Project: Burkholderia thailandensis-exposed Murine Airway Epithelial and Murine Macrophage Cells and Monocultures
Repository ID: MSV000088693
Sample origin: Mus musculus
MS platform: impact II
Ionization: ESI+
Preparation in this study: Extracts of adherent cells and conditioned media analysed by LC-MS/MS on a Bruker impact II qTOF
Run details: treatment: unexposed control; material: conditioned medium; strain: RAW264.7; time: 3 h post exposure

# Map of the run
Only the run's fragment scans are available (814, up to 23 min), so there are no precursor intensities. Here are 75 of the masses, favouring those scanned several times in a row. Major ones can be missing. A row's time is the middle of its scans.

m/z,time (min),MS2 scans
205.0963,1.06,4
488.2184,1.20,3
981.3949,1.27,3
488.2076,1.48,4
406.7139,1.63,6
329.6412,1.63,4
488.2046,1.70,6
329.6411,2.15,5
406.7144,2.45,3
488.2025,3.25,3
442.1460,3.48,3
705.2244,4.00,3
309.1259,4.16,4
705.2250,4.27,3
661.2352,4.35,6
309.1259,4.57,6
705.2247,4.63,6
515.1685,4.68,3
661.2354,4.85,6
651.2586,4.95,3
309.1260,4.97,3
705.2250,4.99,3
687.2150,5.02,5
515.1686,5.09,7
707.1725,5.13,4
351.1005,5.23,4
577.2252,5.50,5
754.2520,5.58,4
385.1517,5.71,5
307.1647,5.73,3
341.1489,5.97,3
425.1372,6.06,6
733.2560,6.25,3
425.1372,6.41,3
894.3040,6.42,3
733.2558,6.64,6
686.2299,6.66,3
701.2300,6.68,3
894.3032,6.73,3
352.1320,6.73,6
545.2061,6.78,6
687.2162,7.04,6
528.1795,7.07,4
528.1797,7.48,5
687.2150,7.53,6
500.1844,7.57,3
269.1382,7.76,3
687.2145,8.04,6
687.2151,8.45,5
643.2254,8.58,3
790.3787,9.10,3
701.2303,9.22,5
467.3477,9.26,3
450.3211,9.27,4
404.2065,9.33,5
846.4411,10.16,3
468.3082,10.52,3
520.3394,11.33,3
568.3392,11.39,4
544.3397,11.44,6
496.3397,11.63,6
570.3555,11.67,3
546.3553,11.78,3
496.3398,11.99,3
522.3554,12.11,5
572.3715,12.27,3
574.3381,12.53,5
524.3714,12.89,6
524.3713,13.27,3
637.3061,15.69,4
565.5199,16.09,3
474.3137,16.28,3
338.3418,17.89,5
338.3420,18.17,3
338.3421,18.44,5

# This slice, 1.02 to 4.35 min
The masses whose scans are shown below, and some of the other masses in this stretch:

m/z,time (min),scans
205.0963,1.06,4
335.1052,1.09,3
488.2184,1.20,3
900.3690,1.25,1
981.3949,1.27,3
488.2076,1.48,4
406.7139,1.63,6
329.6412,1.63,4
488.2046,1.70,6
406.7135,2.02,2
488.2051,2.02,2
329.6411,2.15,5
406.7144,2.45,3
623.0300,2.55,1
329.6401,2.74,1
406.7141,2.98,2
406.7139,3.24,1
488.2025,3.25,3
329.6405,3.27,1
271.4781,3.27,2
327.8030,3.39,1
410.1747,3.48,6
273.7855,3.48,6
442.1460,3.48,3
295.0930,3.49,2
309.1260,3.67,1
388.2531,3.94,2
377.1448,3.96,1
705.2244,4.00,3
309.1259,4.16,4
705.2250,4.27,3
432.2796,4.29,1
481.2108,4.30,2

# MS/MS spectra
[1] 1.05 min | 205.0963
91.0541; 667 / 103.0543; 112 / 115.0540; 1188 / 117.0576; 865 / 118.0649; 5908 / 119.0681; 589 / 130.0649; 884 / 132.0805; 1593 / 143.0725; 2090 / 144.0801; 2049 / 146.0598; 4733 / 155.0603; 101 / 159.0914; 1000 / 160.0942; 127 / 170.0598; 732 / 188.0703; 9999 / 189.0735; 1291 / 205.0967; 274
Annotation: Level 2: Tryptophan | C11H12N2O2 | [M+H]+ | NC(Cc1c[nH]c2ccccc12)C(=O)O. Compound class: Indoles and derivatives.
Peak formulas, by exact mass:
- 91.0541: C7H7+
- 115.0540: C9H7+ loss of C2H6N2O2
- 118.0649: C8H8N+ (piece *c1c[nH]c2ccccc12)
- 130.0649: C9H8N+ indolylmethyl (quinolinium)
- 132.0805: C9H10N+ (piece *Cc1c[nH]c2ccccc12)
- 143.0725: C10H9N+•
- 144.0801: C10H10N+ loss of CH3NO2
- 146.0598: C9H8NO+ loss of C2H5NO
- 159.0914: C10H11N2+ tryptophan immonium
- 170.0598: C11H8NO+ loss of H2O + NH3
- 188.0703: C11H10NO2+ loss of NH3
- 205.0967: precursor

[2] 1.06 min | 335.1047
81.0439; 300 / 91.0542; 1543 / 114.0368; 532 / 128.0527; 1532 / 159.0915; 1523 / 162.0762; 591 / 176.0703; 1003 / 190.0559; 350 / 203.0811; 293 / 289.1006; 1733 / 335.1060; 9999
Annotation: [M+H]+, C16H18N2O4S, CC1(C)SC2C(NC(=O)Cc3ccccc3)C(=O)N2C1C(=O)O, Penicillin G [level 2]. Class: Organic acids and derivatives > Carboxylic acids and derivatives.
Peak formulas, by exact mass:
- 81.0439: C4H5N2+
- 91.0542: C7H7+ benzyl/tropylium
- 114.0368: C5H8NS+
- 128.0527: C6H10NS+
- 159.0915: C10H11N2+
- 176.0703: C10H10NO2+
- 289.1006: C15H17N2O2S+ loss of CH2O2
- 335.1060: precursor

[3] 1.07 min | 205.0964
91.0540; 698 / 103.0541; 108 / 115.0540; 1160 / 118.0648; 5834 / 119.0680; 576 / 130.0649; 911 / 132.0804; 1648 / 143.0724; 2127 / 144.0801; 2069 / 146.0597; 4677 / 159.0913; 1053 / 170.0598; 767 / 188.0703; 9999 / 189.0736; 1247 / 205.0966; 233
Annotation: [M+H]+, C11H12N2O2, NC(Cc1c[nH]c2ccccc12)C(=O)O, Tryptophan [level 2]. Belongs to Indoles and derivatives.
Peak formulas, by exact mass:
- 91.0540: C7H7+
- 115.0540: C9H7+ loss of C2H6N2O2
- 118.0648: C8H8N+ (piece *c1c[nH]c2ccccc12)
- 130.0649: C9H8N+ indolylmethyl (quinolinium)
- 132.0804: C9H10N+ (piece *Cc1c[nH]c2ccccc12)
- 143.0724: C10H9N+•
- 144.0801: C10H10N+ loss of CH3NO2
- 146.0597: C9H8NO+ loss of C2H5NO
- 159.0913: C10H11N2+ tryptophan immonium
- 170.0598: C11H8NO+ loss of H2O + NH3
- 188.0703: C11H10NO2+ loss of NH3
- 205.0966: precursor

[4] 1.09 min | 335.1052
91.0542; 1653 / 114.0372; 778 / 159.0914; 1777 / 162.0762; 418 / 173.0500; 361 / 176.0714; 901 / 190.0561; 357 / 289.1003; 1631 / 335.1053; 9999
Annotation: The ion is C16H19N2O4S+. Class: Peptidomimetics.
Peak formulas, by exact mass:
- 91.0542: C7H7+
- 114.0372: C5H8NS+
- 159.0914: C10H11N2+
- 162.0762: C6H12NO4+
- 176.0714: C10H10NO2+
- 190.0561: C10H10N2S+•
- 289.1003: C15H17N2O2S+ loss of CH2O2
- 335.1053: precursor

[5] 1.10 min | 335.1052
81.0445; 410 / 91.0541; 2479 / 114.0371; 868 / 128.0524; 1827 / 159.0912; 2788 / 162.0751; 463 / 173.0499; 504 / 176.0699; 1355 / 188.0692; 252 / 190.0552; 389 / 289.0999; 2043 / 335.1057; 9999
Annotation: Level 2: Penicillin G | C16H18N2O4S | [M+H]+ | CC1(C)SC2C(NC(=O)Cc3ccccc3)C(=O)N2C1C(=O)O. Compound class: Organic acids and derivatives / Carboxylic acids and derivatives.
Peak formulas, by exact mass:
- 81.0445: C4H5N2+
- 91.0541: C7H7+ benzyl/tropylium
- 114.0371: C5H8NS+
- 128.0524: C6H10NS+
- 159.0912: C10H11N2+
- 176.0699: C10H10NO2+
- 289.0999: C15H17N2O2S+ loss of CH2O2
- 335.1057: precursor

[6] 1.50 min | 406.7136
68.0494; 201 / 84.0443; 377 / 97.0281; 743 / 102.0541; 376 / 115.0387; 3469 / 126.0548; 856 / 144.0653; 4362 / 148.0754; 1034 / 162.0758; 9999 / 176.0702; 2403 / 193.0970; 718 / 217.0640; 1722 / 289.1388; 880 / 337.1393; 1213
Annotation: Low-mass fragments fit 144.0653 C6H10NO3+, 115.0387 C5H7O3+.

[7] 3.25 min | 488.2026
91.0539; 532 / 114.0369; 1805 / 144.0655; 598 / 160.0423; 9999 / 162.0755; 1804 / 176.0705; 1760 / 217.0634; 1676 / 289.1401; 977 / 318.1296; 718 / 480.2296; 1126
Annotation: Low-mass fragments fit 144.0655 C6H10NO3+, 91.0539 C7H7+.

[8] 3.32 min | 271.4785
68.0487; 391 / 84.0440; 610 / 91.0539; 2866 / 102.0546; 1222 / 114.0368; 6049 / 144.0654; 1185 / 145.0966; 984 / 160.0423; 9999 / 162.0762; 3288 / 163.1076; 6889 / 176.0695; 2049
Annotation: No annotation.

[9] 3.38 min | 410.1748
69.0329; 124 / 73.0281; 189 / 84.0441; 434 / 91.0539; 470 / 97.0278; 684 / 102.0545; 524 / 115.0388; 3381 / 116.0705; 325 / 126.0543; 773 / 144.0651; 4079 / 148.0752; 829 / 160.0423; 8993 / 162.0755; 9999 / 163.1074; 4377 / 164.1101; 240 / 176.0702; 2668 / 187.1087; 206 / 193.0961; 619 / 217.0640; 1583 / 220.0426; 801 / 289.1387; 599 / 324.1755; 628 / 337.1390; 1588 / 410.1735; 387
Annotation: Probably not a sample metabolite as such: magnesium adduct ion, MgC17H31O8Na+.

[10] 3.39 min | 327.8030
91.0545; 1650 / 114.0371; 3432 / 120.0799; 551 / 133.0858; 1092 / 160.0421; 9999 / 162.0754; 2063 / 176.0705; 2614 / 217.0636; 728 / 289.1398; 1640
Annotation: Low-mass fragments fit 120.0799 C8H10N+, 91.0545 C7H7+.

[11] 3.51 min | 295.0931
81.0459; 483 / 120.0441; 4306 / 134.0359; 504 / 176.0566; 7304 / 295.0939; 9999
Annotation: The ion is C14H11N6O2+. Class: Pteridines and derivatives.
Peak formulas, by exact mass:
- 120.0441: C7H6NO+
- 176.0566: C7H6N5O+
- 295.0939: precursor

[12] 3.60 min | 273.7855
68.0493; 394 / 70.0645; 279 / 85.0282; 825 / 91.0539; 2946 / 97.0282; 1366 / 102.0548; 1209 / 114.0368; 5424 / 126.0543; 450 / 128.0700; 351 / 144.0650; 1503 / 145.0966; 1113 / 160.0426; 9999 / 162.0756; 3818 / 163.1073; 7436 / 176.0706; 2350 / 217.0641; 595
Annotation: Unassigned.

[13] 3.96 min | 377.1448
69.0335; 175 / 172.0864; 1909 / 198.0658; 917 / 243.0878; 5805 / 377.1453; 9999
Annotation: Tentatively Riboflavin, Cc1cc2nc3c(=O)[nH]c(=O)nc-3n(CC(O)C(O)C(O)CO)c2cc1C (C17H20N4O6, [M+H]+). Class: Pteridines and derivatives.
Possible structures for C17H20N4O6 [M+H]+ (probability):
- Riboflavin, Cc1cc2nc3c(=O)[nH]c(=O)nc-3n(CC(O)C(O)C(O)CO)c2cc1C (62%)
- Cc1ccc2c(nc3c(=O)[nH]c(=O)nc-3n2CC(O)C(O)C(O)CO)c1C (5%)
- Cc1cccc2c1nc1c(=O)n(C)c(=O)nc-1n2CC(O)C(O)C(O)CO (4%)
- something else (29%)
Peak formulas, by exact mass:
- 172.0864: C10H10N3+
- 198.0658: C11H8N3O+
- 243.0878: C12H11N4O2+
- 377.1453: precursor

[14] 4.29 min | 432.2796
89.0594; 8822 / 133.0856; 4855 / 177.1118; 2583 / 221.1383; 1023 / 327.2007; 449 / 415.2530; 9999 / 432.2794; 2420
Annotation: [M+NH4]+ of C18H38O10, probably Nonaethylene glycol, OCCOCCOCCOCCOCCOCCOCCOCCOCCO. Class: Organooxygen compounds.
Possible structures for C18H38O10 [M+NH4]+ (probability):
- Nonaethylene glycol, OCCOCCOCCOCCOCCOCCOCCOCCOCCO (86%)
- something else (14%)
Peak formulas, by exact mass:
- 89.0594: C4H9O2+ (piece *CCOCCO)
- 133.0856: C6H13O3+ (piece *CCOCCOCCO)
- 177.1118: C8H17O4+ (piece *CCOCCOCCOCCO)
- 221.1383: C10H21O5+ (piece *CCOCCOCCOCCOCCO)
- 327.2007: C14H31O8+ (piece *OCCOCCOCCOCCOCCOCCOCCO)
- 415.2530: C18H39O10+ loss of NH3
- 432.2794: precursor

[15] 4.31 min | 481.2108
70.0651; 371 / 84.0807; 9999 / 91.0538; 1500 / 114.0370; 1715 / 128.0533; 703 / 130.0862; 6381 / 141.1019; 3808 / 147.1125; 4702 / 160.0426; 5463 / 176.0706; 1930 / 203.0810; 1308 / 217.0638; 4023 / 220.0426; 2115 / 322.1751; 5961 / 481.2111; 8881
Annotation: Tentatively penicilloyl polylysine, CC1(C)SC(C(NC(=O)Cc2ccccc2)C(=O)NCCCCC(N)C(=O)O)NC1C(=O)O (C22H32N4O6S, [M+H]+). Class: Carboxylic acids and derivatives.
Possible structures for C22H32N4O6S [M+H]+ (probability):
- penicilloyl polylysine, CC1(C)SC(C(NC(=O)Cc2ccccc2)C(=O)NCCCCC(N)C(=O)O)NC1C(=O)O (62%)
- something else (38%)
Peak formulas, by exact mass:
- 84.0807: C5H10N+
- 91.0538: C7H7+
- 114.0370: C5H8NS+
- 128.0533: C6H10NS+
- 130.0862: C6H12NO2+
- 141.1019: C7H13N2O+
- 147.1125: C6H15N2O2+
- 160.0426: C6H10NO2S+
- 176.0706: C10H10NO2+
- 203.0810: C11H11N2O2+
- 220.0426: C11H10NO2S+
- 322.1751: C16H24N3O4+
- 481.2111: precursor

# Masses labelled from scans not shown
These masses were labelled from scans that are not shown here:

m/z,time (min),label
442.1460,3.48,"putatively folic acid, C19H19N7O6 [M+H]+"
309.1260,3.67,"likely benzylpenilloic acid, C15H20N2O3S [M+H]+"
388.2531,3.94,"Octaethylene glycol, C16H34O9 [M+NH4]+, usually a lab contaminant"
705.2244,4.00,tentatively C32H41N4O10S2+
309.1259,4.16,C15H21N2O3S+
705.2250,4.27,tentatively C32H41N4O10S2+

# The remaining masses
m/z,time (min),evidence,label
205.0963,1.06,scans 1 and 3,"putatively Tryptophan, C11H12N2O2 [M+H]+"
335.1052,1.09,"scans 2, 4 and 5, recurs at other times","putatively Penicillin G, C16H18N2O4S [M+H]+ (perhaps background, or a peak's tail)"
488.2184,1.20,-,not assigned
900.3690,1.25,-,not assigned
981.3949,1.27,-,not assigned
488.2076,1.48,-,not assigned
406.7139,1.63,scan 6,not assigned
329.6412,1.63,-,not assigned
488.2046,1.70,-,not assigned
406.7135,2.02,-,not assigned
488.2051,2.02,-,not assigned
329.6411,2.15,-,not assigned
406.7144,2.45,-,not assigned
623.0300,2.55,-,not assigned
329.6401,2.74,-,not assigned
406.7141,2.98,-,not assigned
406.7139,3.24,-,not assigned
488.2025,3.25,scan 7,not assigned
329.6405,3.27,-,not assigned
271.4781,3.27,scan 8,not assigned
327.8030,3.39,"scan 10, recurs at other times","not assigned (perhaps background, or a peak's tail)"
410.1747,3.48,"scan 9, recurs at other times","probably a magnesium adduct ion (perhaps background, or a peak's tail)"
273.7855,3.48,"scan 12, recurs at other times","not assigned (perhaps background, or a peak's tail)"
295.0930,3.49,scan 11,C14H11N6O2+
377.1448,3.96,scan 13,"tentatively Riboflavin, C17H20N4O6 [M+H]+"
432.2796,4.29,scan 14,"likely Nonaethylene glycol, C18H38O10 [M+NH4]+, usually a lab contaminant"
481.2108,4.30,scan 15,"tentatively penicilloyl polylysine, C22H32N4O6S [M+H]+"